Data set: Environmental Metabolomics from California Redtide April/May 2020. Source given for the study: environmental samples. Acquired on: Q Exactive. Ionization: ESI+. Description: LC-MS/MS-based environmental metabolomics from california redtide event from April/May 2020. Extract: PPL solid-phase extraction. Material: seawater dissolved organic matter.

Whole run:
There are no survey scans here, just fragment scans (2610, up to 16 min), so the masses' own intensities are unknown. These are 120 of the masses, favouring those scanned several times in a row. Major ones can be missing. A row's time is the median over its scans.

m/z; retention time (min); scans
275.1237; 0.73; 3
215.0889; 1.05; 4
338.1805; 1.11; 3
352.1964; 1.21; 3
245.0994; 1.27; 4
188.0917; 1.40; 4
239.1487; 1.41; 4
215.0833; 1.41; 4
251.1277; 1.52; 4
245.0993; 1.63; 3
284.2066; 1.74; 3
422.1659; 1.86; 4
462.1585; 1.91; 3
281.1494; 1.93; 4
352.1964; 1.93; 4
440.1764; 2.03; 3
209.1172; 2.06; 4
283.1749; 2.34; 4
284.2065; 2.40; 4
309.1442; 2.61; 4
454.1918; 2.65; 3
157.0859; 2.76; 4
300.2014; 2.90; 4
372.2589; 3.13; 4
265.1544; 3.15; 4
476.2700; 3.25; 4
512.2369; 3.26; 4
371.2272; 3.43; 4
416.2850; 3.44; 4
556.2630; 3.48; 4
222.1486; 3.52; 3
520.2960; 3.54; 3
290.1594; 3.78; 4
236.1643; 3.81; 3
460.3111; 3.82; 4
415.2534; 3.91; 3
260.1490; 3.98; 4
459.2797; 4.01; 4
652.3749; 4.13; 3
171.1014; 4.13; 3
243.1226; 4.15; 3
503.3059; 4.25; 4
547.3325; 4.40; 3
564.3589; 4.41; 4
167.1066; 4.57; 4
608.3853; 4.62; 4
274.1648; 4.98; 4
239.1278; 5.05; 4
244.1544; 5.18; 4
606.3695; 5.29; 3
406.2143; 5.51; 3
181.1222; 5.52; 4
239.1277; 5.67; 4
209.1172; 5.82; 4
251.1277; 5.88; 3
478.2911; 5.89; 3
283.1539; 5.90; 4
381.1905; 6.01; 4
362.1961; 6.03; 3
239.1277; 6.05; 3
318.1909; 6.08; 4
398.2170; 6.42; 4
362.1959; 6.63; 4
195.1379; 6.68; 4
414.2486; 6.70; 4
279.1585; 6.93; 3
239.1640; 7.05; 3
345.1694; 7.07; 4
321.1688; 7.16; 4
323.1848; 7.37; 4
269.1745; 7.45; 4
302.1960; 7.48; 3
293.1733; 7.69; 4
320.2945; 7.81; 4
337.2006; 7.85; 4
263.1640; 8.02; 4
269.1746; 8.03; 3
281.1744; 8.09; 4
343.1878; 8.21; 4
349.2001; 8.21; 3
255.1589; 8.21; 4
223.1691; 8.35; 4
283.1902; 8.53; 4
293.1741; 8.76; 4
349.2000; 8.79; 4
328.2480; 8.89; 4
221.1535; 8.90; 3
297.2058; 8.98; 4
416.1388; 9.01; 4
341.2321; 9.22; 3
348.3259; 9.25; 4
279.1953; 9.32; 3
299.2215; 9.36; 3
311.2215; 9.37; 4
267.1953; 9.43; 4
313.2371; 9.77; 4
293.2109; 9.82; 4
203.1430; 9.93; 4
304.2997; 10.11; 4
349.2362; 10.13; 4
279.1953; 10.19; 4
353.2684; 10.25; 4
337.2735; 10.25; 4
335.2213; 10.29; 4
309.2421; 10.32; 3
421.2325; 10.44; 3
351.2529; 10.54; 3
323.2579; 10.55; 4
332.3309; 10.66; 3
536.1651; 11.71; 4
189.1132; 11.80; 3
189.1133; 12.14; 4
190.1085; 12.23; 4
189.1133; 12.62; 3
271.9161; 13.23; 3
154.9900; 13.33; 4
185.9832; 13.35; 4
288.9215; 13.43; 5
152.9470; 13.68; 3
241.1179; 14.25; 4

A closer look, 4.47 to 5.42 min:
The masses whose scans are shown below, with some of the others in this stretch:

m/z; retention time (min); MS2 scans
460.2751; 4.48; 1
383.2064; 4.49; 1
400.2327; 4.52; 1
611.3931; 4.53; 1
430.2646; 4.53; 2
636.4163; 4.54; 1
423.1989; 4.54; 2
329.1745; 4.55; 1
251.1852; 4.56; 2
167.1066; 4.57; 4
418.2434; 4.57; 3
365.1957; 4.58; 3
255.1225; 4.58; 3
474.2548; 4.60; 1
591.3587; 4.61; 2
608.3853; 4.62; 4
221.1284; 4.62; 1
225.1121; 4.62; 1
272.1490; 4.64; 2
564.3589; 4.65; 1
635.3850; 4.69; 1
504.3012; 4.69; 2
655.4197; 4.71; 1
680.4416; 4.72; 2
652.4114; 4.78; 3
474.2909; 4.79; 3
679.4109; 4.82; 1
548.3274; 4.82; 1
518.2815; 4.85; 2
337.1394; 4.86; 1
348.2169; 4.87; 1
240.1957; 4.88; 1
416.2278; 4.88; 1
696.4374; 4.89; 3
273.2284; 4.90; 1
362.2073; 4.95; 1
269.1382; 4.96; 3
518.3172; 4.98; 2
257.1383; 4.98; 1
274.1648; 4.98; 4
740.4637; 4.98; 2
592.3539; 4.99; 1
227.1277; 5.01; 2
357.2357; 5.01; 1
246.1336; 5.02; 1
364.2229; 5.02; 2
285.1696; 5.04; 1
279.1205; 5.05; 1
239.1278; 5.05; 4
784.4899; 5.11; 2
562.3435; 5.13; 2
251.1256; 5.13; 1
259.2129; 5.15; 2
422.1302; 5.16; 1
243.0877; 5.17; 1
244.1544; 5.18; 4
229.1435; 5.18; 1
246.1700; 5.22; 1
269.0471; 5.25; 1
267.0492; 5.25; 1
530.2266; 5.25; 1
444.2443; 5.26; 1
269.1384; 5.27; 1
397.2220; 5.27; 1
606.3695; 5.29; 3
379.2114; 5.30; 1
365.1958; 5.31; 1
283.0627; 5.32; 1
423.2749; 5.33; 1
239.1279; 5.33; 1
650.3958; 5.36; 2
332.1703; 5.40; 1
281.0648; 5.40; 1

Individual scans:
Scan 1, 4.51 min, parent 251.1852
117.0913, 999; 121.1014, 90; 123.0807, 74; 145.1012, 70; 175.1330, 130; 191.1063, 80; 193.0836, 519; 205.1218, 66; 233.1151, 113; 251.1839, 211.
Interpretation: C12H27O5+; most likely C12H26O5 as [M+H]+. No structure assigned.
Fragment ions: 251.1839 = C12H27O5+ (precursor) | 175.1330 = C9H19O3+ (loss of C3H8O2) | 117.0913 = C6H13O2+
Possible structures for C12H26O5 [M+H]+ (probability): Tetrapropylene glycol, CC(O)COC(C)COC(C)COC(C)CO, p=0.16 | 3-[3-[3-(3-hydroxypropoxy)propoxy]propoxy]propan-1-ol, OCCCOCCCOCCCOCCCO, p=0.07 | CC(O)COC(C)COCC(C)OCC(C)O, p=0.06 | CC(O)COCC(C)OC(C)COCC(C)O, p=0.04 | none of these, p=0.67

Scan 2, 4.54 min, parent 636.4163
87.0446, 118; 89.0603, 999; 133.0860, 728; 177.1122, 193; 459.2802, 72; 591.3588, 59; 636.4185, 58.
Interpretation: C28H62NO14+; most likely C28H58O14 as [M+NH4]+. No structure assigned.
Fragment ions: 636.4185 = C28H62NO14+ (precursor) | 591.3588 = C26H55O14+ (loss of C2H7N) | 459.2802 = C20H43O11+ | 177.1122 = C8H17O4+ | 89.0603 = C4H9O2+ | 87.0446 = C4H7O2+
Possible structures for C28H58O14 [M+NH4]+ (probability): CCOCCOCCOCCOCCOCCOCCOCCOCCOCCOCCOCCOCCOCCO, p=0.19 | OCCOCCOCCOCCOCCOCCOCCCCOCCOCCOCCOCCOCCOCCO (in silico), p=0.13 | none of these, p=0.68

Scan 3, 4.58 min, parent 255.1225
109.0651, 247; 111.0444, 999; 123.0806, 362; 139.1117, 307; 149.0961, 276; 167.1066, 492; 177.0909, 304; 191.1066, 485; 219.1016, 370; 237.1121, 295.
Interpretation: Composition C13H19O5+; not identified further.
Fragment ions: 237.1121 = C13H17O4+ (loss of H2O) | 219.1016 = C13H15O3+ (loss of 2 H2O) | 191.1066 = C12H15O2+ (loss of CH2O2 + H2O) | 177.0909 = C11H13O2+ (loss of C2H6O3) | 167.1066 = C10H15O2+ (loss of C3H4O3) | 149.0961 = C10H13O+ | 139.1117 = C9H15O+ | 111.0444 = C6H7O2+ | 109.0651 = C7H9O+

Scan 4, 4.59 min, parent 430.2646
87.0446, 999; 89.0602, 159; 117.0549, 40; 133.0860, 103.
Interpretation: C18H40NO10+; most likely C18H36O10 as [M+NH4]+. No structure assigned.
Fragment ions: 117.0549 = C5H9O3+ | 89.0602 = C4H9O2+ | 87.0446 = C4H7O2+
Possible structures for C18H36O10 [M+NH4]+ (probability): CC(=O)OCCOCCOCCOCCOCCOCCOCCOCCO (in silico), p=0.19 | OCCOCCOCCOC=COCCOCCOCCOCCOCCO, p=0.04 | none of these, p=0.77

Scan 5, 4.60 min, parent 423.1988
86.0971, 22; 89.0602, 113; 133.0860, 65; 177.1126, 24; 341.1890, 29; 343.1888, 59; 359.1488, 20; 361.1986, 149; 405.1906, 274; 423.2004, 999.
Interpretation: C20H32NaO8+; most likely C20H32O8 as [M+Na]+. No structure assigned.
Fragment ions: 423.2004 = C20H32NaO8+ (precursor) | 405.1906 = C20H30NaO7+ (loss of H2O) | 361.1986 = C19H30NaO5+ (loss of CH2O3) | 343.1888 = C19H28NaO4+ (loss of CH4O4) | 177.1126 = C8H17O4+ | 89.0602 = C4H9O2+
Possible structures for C20H32O8 [M+Na]+ (probability): CC(=O)C1CC(O)C2C(O)C1(CC1OC(=O)C(C)(C)C1(O)CCO)CC2(C)O, p=0.08 | CC1CCC2(O)C3(C)CC(=O)OC2(C1O)C1(O)C(C)C(O)(C(C)C)C(O)C31O, p=0.04 | none of these, p=0.88

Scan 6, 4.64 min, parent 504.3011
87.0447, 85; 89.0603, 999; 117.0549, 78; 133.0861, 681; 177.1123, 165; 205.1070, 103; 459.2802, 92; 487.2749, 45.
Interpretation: C21H46NO12+; most likely C21H42O12 as [M+NH4]+. No structure assigned. Likely class: Carboxylic acids and derivatives.
Fragment ions: 487.2749 = C21H43O12+ (loss of NH3) | 459.2802 = C20H43O11+ (loss of CH3NO) | 205.1070 = C9H17O5+ | 177.1123 = C8H17O4+ | 117.0549 = C5H9O3+ | 89.0603 = C4H9O2+ | 87.0447 = C4H7O2+
Possible structures for C21H42O12 [M+NH4]+ (probability): O=C(O)CCOCCOCCOCCOCCOCCOCCOCCOCCOCCO, p=0.15 | COC(=O)COCCOCCOCCOCCOCCOCCOCCOCCOCCO, p=0.07 | none of these, p=0.78

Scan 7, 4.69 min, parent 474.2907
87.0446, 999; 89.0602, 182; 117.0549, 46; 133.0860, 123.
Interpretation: C20H44NO11+; most likely C20H40O11 as [M+NH4]+. No structure assigned.
Fragment ions: 117.0549 = C5H9O3+ | 89.0602 = C4H9O2+ | 87.0446 = C4H7O2+
Possible structures for C20H40O11 [M+NH4]+ (probability): CC(=O)OCCOCCOCCOCCOCCOCCOCCOCCOCCO (in silico), p=0.23 | none of these, p=0.77

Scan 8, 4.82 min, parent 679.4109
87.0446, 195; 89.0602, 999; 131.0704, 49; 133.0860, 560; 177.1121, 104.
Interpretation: [M+H]+ of C30H62O16, probably HO-PEG15-OH, OCCOCCOCCOCCOCCOCCOCCOCCOCCOCCOCCOCCOCCOCCOCCO.
Fragment ions: 177.1121 = C8H17O4+ | 131.0704 = C6H11O3+ | 89.0602 = C4H9O2+ | 87.0446 = C4H7O2+
Possible structures for C30H62O16 [M+H]+ (probability): HO-PEG15-OH, OCCOCCOCCOCCOCCOCCOCCOCCOCCOCCOCCOCCOCCOCCOCCO, p=0.86 | none of these, p=0.14

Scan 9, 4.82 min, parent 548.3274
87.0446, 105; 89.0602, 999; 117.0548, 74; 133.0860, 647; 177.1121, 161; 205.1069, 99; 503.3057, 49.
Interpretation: C23H50NO13+; most likely C23H46O13 as [M+NH4]+. No structure assigned. Likely class: Carboxylic acids and derivatives.
Fragment ions: 205.1069 = C9H17O5+ | 177.1121 = C8H17O4+ | 117.0548 = C5H9O3+ | 89.0602 = C4H9O2+ | 87.0446 = C4H7O2+
Possible structures for C23H46O13 [M+NH4]+ (probability): O=C(O)CCOCCOCCOCCOCCOCCOCCOCCOCCOCCOCCO, p=0.20 | COC(=O)COCCOCCOCCOCCOCCOCCOCCOCCOCCOCCO, p=0.12 | O=COCCOCCOCCOCCOCCOCCOCCOCCOCCOCCOCCO (in silico), p=0.11 | none of these, p=0.57

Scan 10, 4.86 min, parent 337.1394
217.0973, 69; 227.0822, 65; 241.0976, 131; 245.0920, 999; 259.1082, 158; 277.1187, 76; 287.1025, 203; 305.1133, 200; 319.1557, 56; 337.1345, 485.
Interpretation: Composition C16H21N2O6+; not identified further.
Fragment ions: 305.1133 = C15H17N2O5+ (loss of CH4O) | 287.1025 = C15H15N2O4+ | 277.1187 = C14H17N2O4+ (loss of C2H4O2) | 259.1082 = C14H15N2O3+ (loss of C2H6O3) | 245.0920 = C13H13N2O3+ (loss of C3H8O3) | 241.0976 = C14H13N2O2+ | 227.0822 = C13H11N2O2+ | 217.0973 = C12H13N2O2+

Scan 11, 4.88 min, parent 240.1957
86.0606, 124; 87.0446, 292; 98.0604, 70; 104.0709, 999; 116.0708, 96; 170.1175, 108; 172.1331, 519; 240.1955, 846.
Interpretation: C14H26NO2+; most likely C14H25NO2 as [M+H]+. No structure assigned.
Fragment ions: 240.1955 = C14H26NO2+ (precursor) | 172.1331 = C9H18NO2+ (loss of C5H8) | 170.1175 = C9H16NO2+ (loss of C5H10) | 116.0708 = C5H10NO2+ | 104.0709 = C4H10NO2+ | 98.0604 = C5H8NO+ | 87.0446 = C4H7O2+ | 86.0606 = C4H8NO+
Possible structures for C14H25NO2 [M+H]+ (probability): CC(C)=CCN(CC=C(C)C)CCCC(=O)O (in silico), p=0.11 | none of these, p=0.89

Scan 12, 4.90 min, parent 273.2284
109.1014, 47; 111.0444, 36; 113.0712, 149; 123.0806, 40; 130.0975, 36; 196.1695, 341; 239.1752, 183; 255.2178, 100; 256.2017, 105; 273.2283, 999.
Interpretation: Composition C13H29N4O2+; not identified further.
Fragment ions: 273.2283 = C13H29N4O2+ (precursor) | 255.2178 = C13H27N4O+ (loss of H2O) | 196.1695 = C12H22NO+ (loss of CH7N3O) | 130.0975 = C5H12N3O+ | 113.0712 = C5H9N2O+ | 111.0444 = C6H7O2+ | 109.1014 = C8H13+

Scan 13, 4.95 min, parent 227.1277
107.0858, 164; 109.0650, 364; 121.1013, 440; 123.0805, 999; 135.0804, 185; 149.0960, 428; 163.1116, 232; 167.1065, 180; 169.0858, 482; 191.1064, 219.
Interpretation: C12H19O4+; most likely C12H18O4 as [M+H]+. No structure assigned.
Fragment ions: 191.1064 = C12H15O2+ (loss of 2 H2O) | 169.0858 = C9H13O3+ (loss of C3H6O) | 167.1065 = C10H15O2+ (loss of C2H4O2) | 163.1116 = C11H15O+ (loss of CH2O2 + H2O) | 149.0960 = C10H13O+ (loss of C2H6O3) | 109.0650 = C7H9O+ | 107.0858 = C8H11+

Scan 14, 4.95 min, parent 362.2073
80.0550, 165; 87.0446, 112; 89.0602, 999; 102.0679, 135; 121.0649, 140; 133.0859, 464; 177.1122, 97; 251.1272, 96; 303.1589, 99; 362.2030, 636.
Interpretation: Fragments with one fitting formula: 121.0649 C8H9O+, 89.0602 C4H9O2+, 87.0446 C4H7O2+. Often a marker: 89.0602 (polyethylene glycol unit); isomers are possible. Ranked ion formulas (unconfirmed): C19H28N3O4+ 0.46.

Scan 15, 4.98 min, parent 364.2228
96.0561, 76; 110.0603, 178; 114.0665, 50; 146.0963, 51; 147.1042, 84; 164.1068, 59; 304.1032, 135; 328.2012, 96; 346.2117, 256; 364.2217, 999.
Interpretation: Fragments with one fitting formula: 114.0665 C4H8N3O+, 110.0603 C6H8NO+, 96.0561 C4H6N3+.

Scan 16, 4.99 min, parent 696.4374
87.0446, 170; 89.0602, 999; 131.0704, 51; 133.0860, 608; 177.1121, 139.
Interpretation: Appears at about the same time as scan 8, and together they fit one molecule, C30H62O16, as [M+H]+ there and [M+NH4]+ here. [M+NH4]+ of C30H62O16, probably HO-PEG15-OH, OCCOCCOCCOCCOCCOCCOCCOCCOCCOCCOCCOCCOCCOCCOCCO.
Fragment ions: 177.1121 = C8H17O4+ | 131.0704 = C6H11O3+ | 89.0602 = C4H9O2+ | 87.0446 = C4H7O2+
Possible structures for C30H62O16 [M+NH4]+ (probability): HO-PEG15-OH, OCCOCCOCCOCCOCCOCCOCCOCCOCCOCCOCCOCCOCCOCCOCCO, p=0.89 | none of these, p=0.11

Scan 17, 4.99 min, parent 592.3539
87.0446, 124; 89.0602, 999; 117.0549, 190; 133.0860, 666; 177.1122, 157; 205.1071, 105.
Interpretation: C25H54NO14+; most likely C25H50O14 as [M+NH4]+. No structure assigned. Likely class: Carboxylic acids and derivatives.
Fragment ions: 205.1071 = C9H17O5+ | 177.1122 = C8H17O4+ | 117.0549 = C5H9O3+ | 89.0602 = C4H9O2+ | 87.0446 = C4H7O2+
Possible structures for C25H50O14 [M+NH4]+ (probability): O=C(O)CCOCCOCCOCCOCCOCCOCCOCCOCCOCCOCCOCCO, p=0.13 | O=COCCOCCOCCOCCOCCOCCOCCOCCOCCOCCOCCOCCO (in silico), p=0.12 | COC(=O)COCCOCCOCCOCCOCCOCCOCCOCCOCCOCCOCCO, p=0.09 | none of these, p=0.66

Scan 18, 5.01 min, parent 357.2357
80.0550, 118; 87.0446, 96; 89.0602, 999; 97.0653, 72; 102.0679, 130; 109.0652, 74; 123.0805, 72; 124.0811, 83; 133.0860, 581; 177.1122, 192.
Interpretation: Fragments with one fitting formula: 109.0652 C7H9O+, 97.0653 C6H9O+, 89.0602 C4H9O2+, 87.0446 C4H7O2+. Often a marker: 89.0602 (polyethylene glycol unit); isomers are possible.

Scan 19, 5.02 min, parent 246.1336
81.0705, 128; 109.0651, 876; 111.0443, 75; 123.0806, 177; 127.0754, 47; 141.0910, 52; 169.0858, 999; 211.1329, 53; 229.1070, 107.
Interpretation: C11H20NO5+; most likely C11H16O5 as [M+NH4]+. No structure assigned.
Fragment ions: 229.1070 = C11H17O5+ (loss of NH3) | 169.0858 = C9H13O3+ (loss of C2H7NO2) | 141.0910 = C8H13O2+ | 127.0754 = C7H11O2+ | 111.0443 = C6H7O2+ | 109.0651 = C7H9O+ | 81.0705 = C6H9+

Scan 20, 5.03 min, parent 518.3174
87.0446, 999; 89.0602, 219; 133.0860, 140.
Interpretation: C22H48NO12+; most likely C22H44O12 as [M+NH4]+. No structure assigned.
Fragment ions: 89.0602 = C4H9O2+ | 87.0446 = C4H7O2+
Possible structures for C22H44O12 [M+NH4]+ (probability): CC(=O)OCCOCCOCCOCCOCCOCCOCCOCCOCCOCCO (in silico), p=0.21 | COC(=O)CCOCCOCCOCCOCCOCCOCCOCCOCCOCCO, p=0.03 | none of these, p=0.76

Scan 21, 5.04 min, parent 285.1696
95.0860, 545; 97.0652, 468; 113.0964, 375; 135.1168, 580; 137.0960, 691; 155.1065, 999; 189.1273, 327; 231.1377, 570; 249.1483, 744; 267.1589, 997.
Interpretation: C15H25O5+; most likely C15H24O5 as [M+H]+. No structure assigned.
Fragment ions: 231.1377 = C15H19O2+ (loss of 3 H2O) | 189.1273 = C13H17O+ | 155.1065 = C9H15O2+ | 135.1168 = C10H15+ | 113.0964 = C7H13O+ | 97.0652 = C6H9O+ | 95.0860 = C7H11+

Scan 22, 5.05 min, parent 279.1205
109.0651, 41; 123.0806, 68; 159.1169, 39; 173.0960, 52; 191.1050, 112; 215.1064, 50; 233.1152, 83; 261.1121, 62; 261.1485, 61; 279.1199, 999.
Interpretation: C13H20NaO5+; most likely C13H20O5 as [M+Na]+. No structure assigned. Another ion of the same compound would help confirm this.
Fragment ions: 279.1199 = C13H20NaO5+ (precursor) | 233.1152 = C12H18NaO3+ (loss of CH2O2) | 191.1050 = C10H16NaO2+ (loss of C3H4O3) | 173.0960 = C12H13O+ | 159.1169 = C12H15+ | 109.0651 = C7H9O+

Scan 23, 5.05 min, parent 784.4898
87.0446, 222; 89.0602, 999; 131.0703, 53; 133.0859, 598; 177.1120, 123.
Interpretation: [M+NH4]+ of C34H70O18, probably HO-PEG17-OH, OCCOCCOCCOCCOCCOCCOCCOCCOCCOCCOCCOCCOCCOCCOCCOCCOCCO.
Fragment ions: 177.1120 = C8H17O4+ | 131.0703 = C6H11O3+ | 89.0602 = C4H9O2+ | 87.0446 = C4H7O2+
Possible structures for C34H70O18 [M+NH4]+ (probability): HO-PEG17-OH, OCCOCCOCCOCCOCCOCCOCCOCCOCCOCCOCCOCCOCCOCCOCCOCCOCCO, p=0.87 | none of these, p=0.13

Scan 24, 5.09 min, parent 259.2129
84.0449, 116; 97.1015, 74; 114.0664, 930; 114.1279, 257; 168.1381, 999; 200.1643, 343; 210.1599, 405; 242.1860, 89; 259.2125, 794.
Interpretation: C12H27N4O2+; most likely C12H26N4O2 as [M+H]+. No structure assigned.
Fragment ions: 259.2125 = C12H27N4O2+ (precursor) | 210.1599 = C11H20N3O+ | 200.1643 = C11H22NO2+ (loss of CH5N3) | 168.1381 = C10H18NO+ (loss of C2H9N3O) | 114.1279 = C7H16N+ | 114.0664 = C4H8N3O+ | 97.1015 = C7H13+ | 84.0449 = C4H6NO+

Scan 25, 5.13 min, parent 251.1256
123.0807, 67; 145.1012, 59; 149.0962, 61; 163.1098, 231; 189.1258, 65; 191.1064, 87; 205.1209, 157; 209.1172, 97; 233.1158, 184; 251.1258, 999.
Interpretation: C12H20NaO4+; most likely C12H20O4 as [M+Na]+. No structure assigned.
Fragment ions: 251.1258 = C12H20NaO4+ (precursor) | 233.1158 = C12H18NaO3+ (loss of H2O) | 209.1172 = C12H17O3+ | 205.1209 = C11H18NaO2+ (loss of CH2O2) | 191.1064 = C12H15O2+ | 189.1258 = C11H18NaO+ (loss of CH2O3) | 163.1098 = C9H16NaO+ (loss of C3H4O3) | 149.0962 = C10H13O+

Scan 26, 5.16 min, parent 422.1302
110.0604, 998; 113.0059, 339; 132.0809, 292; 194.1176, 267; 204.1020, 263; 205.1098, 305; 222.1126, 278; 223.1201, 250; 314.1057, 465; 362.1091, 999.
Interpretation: Fragments with one fitting formula: 132.0809 C9H10N+, 110.0604 C6H8NO+.

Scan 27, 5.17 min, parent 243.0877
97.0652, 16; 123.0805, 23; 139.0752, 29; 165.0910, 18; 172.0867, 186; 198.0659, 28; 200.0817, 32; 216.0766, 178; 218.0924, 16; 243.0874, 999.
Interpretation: Likely lumichrome, Cc1cc2nc3[nH]c(=O)[nH]c(=O)c3nc2cc1C or a close isomer (C12H10N4O2, [M+H]+).
Fragment ions: 243.0874 = C12H11N4O2+ (precursor) | 216.0766 = C11H10N3O2+ (loss of HCN) | 200.0817 = C11H10N3O+ (loss of HNCO) | 198.0659 = C11H8N3O+ (loss of CH3NO) | 172.0867 = C10H10N3+ (loss of C2HNO2)
Possible structures for C12H10N4O2 [M+H]+ (probability): lumichrome, Cc1cc2nc3[nH]c(=O)[nH]c(=O)c3nc2cc1C, p=0.37 | 8,9-dimethyl-1H-pyrimido[5,4-c]cinnoline-2,4-dione, Cc1cc2nnc3c(=O)[nH]c(=O)[nH]c3c2cc1C, p=0.07 | none of these, p=0.56

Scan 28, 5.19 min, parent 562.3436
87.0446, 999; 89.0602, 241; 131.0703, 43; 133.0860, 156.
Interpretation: C24H52NO13+; most likely C24H48O13 as [M+NH4]+. No structure assigned.
Fragment ions: 131.0703 = C6H11O3+ | 89.0602 = C4H9O2+ | 87.0446 = C4H7O2+
Possible structures for C24H48O13 [M+NH4]+ (probability): CC(=O)OCCOCCOCCOCCOCCOCCOCCOCCOCCOCCOCCO (in silico), p=0.22 | none of these, p=0.78

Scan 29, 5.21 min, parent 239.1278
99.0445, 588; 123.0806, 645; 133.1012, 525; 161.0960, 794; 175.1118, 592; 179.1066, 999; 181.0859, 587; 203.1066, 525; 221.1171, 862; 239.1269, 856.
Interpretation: Neutral losses: H2O to 221.1171, 2 H2O to 203.1066, C2H4O2 to 179.1066, CH2O2 + H2O to 175.1118. Fragments with one fitting formula: 99.0445 C5H7O2+.

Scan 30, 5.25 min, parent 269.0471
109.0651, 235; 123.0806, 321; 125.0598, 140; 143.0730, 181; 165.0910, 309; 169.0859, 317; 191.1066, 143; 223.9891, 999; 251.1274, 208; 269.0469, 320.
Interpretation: Neutral losses: C2H7N to 223.9891. Fragments with one fitting formula: 125.0598 C7H9O2+, 109.0651 C7H9O+.

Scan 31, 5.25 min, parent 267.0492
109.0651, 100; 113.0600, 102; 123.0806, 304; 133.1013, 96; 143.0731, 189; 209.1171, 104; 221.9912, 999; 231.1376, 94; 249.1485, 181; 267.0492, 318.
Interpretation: C12H16BrN2+; most likely C12H15BrN2 as [M+H]+. No structure assigned. Likely class: Indoles and derivatives.
Fragment ions: 267.0492 = C12H16BrN2+ (precursor) | 221.9912 = C10H9BrN+ (loss of C2H7N) | 143.0731 = C10H9N+•

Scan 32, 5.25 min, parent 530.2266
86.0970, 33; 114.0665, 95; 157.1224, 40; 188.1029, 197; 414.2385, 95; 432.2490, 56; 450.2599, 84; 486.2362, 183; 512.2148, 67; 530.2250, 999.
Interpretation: Fragments with one fitting formula: 157.1224 C9H17O2+, 114.0665 C4H8N3O+, 86.0970 C5H12N+. Often a marker: 86.0970 (leucine or isoleucine immonium); isomers are possible.

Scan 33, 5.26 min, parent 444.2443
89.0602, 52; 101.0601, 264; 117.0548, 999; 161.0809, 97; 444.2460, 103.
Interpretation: [M+NH4]+ of C18H34O11; best candidate, uncertain: COC(=O)COCCOCCOCCOCCOCCOCCOCC(=O)OC.
Fragment ions: 444.2460 = C18H38NO11+ (precursor) | 161.0809 = C7H13O4+ | 117.0548 = C5H9O3+ | 101.0601 = C5H9O2+ | 89.0602 = C4H9O2+
Possible structures for C18H34O11 [M+NH4]+ (probability): COC(=O)COCCOCCOCCOCCOCCOCCOCC(=O)OC, p=0.63 | O=C(O)CCOCCOCCOCCOCCOCCOCCOCCC(=O)O, p=0.09 | none of these, p=0.28

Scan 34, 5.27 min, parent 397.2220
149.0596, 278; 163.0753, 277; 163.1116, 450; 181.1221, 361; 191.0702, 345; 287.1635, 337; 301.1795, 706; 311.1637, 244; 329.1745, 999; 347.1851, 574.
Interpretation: C21H33O7+; most likely C21H32O7 as [M+H]+. No structure assigned.

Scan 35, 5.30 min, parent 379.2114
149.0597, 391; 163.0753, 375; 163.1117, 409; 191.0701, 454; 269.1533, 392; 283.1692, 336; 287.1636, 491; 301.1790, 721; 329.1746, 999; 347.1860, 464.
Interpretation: Elutes with scan 34, and together they fit one molecule, C21H32O7, as [M+H]+ there and [M+H-H2O]+ here. That would make the ion C21H31O6+.
Fragment ions: 347.1860 = C20H27O5+ (loss of CH4O) | 283.1692 = C19H23O2+ | 191.0701 = C11H11O3+ | 163.1117 = C11H15O+ | 163.0753 = C10H11O2+ | 149.0597 = C9H9O2+

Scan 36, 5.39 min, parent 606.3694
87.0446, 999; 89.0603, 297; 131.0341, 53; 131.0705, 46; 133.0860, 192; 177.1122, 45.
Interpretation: C26H56NO14+; most likely C26H52O14 as [M+NH4]+. No structure assigned.
Fragment ions: 177.1122 = C8H17O4+ | 131.0705 = C6H11O3+ | 131.0341 = C5H7O4+ | 89.0603 = C4H9O2+ | 87.0446 = C4H7O2+
Possible structures for C26H52O14 [M+NH4]+ (probability): CC(=O)OCCOCCOCCOCCOCCOCCOCCOCCOCCOCCOCCOCCO (in silico), p=0.23 | none of these, p=0.77

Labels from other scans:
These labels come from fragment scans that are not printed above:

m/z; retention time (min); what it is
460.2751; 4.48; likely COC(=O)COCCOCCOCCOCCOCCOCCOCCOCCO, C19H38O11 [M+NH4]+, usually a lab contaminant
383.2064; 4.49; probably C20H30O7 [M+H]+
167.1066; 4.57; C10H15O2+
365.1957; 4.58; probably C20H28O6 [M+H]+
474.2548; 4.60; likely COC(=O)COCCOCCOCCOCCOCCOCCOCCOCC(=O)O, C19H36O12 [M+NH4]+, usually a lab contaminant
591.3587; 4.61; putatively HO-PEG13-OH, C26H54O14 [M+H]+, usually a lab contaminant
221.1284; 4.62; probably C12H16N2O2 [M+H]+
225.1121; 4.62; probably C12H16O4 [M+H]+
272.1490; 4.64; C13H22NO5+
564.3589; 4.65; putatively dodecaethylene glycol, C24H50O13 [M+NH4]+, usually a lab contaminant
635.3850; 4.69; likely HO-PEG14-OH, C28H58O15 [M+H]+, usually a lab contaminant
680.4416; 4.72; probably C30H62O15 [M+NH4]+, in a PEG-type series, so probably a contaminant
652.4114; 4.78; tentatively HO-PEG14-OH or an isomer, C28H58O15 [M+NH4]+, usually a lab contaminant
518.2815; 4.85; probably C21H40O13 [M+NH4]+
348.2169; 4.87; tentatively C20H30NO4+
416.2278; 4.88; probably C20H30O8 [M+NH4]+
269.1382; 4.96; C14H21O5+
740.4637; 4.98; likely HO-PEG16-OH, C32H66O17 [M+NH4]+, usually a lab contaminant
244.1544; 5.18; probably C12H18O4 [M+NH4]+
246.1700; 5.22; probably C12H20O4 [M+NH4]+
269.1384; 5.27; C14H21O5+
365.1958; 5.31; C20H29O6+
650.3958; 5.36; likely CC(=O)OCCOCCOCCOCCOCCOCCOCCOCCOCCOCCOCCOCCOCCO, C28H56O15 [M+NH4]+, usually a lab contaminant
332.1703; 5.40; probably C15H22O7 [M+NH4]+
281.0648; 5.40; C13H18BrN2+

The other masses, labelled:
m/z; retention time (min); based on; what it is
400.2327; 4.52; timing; probably [M+NH4]+ of the molecule that gives 383.2064 (C20H30O7)
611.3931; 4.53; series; likely an ethoxylated polymer, in a series 44.026 Da apart in neutral mass
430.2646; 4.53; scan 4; probably C18H36O10 [M+NH4]+, in a PEG-type series, so probably a contaminant
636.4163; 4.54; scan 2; probably C28H58O14 [M+NH4]+, in a PEG-type series, so probably a contaminant
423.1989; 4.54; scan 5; probably C20H32O8 [M+Na]+
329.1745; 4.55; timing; probably [M+H-2H2O]+ of the molecule that gives 365.1957 (C20H28O6)
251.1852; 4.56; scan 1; probably C12H26O5 [M+H]+
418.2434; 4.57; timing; probably [M+NH4]+ of the molecule that gives 423.1989 (C20H32O8)
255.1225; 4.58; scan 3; C13H19O5+
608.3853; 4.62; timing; probably [M+NH4]+ of the molecule that gives 591.3587 (putatively HO-PEG13-OH), usually a lab contaminant
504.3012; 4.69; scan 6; probably C21H42O12 [M+NH4]+, in a PEG-type series, so probably a contaminant
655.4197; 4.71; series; likely an ethoxylated polymer, in a series 44.026 Da apart in neutral mass
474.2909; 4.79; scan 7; probably C20H40O11 [M+NH4]+, in a PEG-type series, so probably a contaminant
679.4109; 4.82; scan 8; likely HO-PEG15-OH, C30H62O16 [M+H]+, usually a lab contaminant
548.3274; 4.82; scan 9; probably C23H46O13 [M+NH4]+, in a PEG-type series, so probably a contaminant
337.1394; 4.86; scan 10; C16H21N2O6+
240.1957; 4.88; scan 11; probably C14H25NO2 [M+H]+
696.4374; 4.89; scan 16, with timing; probably [M+NH4]+ of the molecule that gives 679.4109 (likely HO-PEG15-OH), usually a lab contaminant
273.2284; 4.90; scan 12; C13H29N4O2+
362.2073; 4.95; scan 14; unassigned
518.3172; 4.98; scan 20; probably C22H44O12 [M+NH4]+, in a PEG-type series, so probably a contaminant
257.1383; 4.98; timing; probably [M+H]+ of the molecule that gives 279.1205 (C13H20O5)
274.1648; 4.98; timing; probably [M+NH4]+ of the molecule that gives 279.1205 (C13H20O5)
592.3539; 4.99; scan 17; probably C25H50O14 [M+NH4]+, in a PEG-type series, so probably a contaminant
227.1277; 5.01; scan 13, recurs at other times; probably C12H18O4 [M+H]+ (perhaps background, or a peak's tail)
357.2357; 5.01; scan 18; unassigned
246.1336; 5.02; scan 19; probably C11H16O5 [M+NH4]+
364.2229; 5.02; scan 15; unassigned
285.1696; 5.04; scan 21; probably C15H24O5 [M+H]+
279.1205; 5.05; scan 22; probably C13H20O5 [M+Na]+
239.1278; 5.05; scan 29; unassigned
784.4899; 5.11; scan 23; likely HO-PEG17-OH, C34H70O18 [M+NH4]+, usually a lab contaminant
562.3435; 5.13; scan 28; probably C24H48O13 [M+NH4]+, in a PEG-type series, so probably a contaminant
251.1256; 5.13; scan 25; probably C12H20O4 [M+Na]+
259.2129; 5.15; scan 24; probably C12H26N4O2 [M+H]+
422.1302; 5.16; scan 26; unassigned
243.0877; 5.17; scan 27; likely lumichrome or an isomer, C12H10N4O2 [M+H]+
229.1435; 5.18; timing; probably [M+H]+ of the molecule that gives 251.1256 (C12H20O4)
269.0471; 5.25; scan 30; unassigned
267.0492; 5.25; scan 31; probably C12H15BrN2 [M+H]+
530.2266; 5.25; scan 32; unassigned
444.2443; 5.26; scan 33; tentatively COC(=O)COCCOCCOCCOCCOCCOCCOCC(=O)OC, C18H34O11 [M+NH4]+, usually a lab contaminant
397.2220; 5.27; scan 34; probably C21H32O7 [M+H]+
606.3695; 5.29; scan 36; probably C26H52O14 [M+NH4]+, in a PEG-type series, so probably a contaminant
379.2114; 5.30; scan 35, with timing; probably [M+H-H2O]+ of the molecule that gives 397.2220 (C21H32O7)
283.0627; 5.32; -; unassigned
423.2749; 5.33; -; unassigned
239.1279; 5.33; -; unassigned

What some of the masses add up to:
- At 4.49 min, 2 masses probably come from one molecule, C20H30O7: 383.2064 [M+H]+ and 400.2327 [M+NH4]+.
- At 4.54 min, 2 masses probably come from one molecule, C20H32O8: 423.1989 [M+Na]+ and 418.2434 [M+NH4]+.
- At 4.58 min, 2 masses probably come from one molecule, C20H28O6: 365.1957 [M+H]+ and 329.1745 [M+H-2H2O]+.
- At 4.61 min, 2 masses probably come from one molecule, putatively HO-PEG13-OH (C26H54O14), usually a lab contaminant: 591.3587 [M+H]+ and 608.3853 [M+NH4]+.
- At 4.82 min, 2 masses probably come from one molecule, likely HO-PEG15-OH (C30H62O16), usually a lab contaminant: 679.4109 [M+H]+ and 696.4374 [M+NH4]+.
- At 5.05 min, 3 masses probably come from one molecule, C13H20O5: 279.1205 [M+Na]+, 257.1383 [M+H]+ and 274.1648 [M+NH4]+.
- At 5.13 min, 2 masses probably come from one molecule, C12H20O4: 251.1256 [M+Na]+ and 229.1435 [M+H]+.
- At 5.27 min, 2 masses probably come from one molecule, C21H32O7: 397.2220 [M+H]+ and 379.2114 [M+H-H2O]+.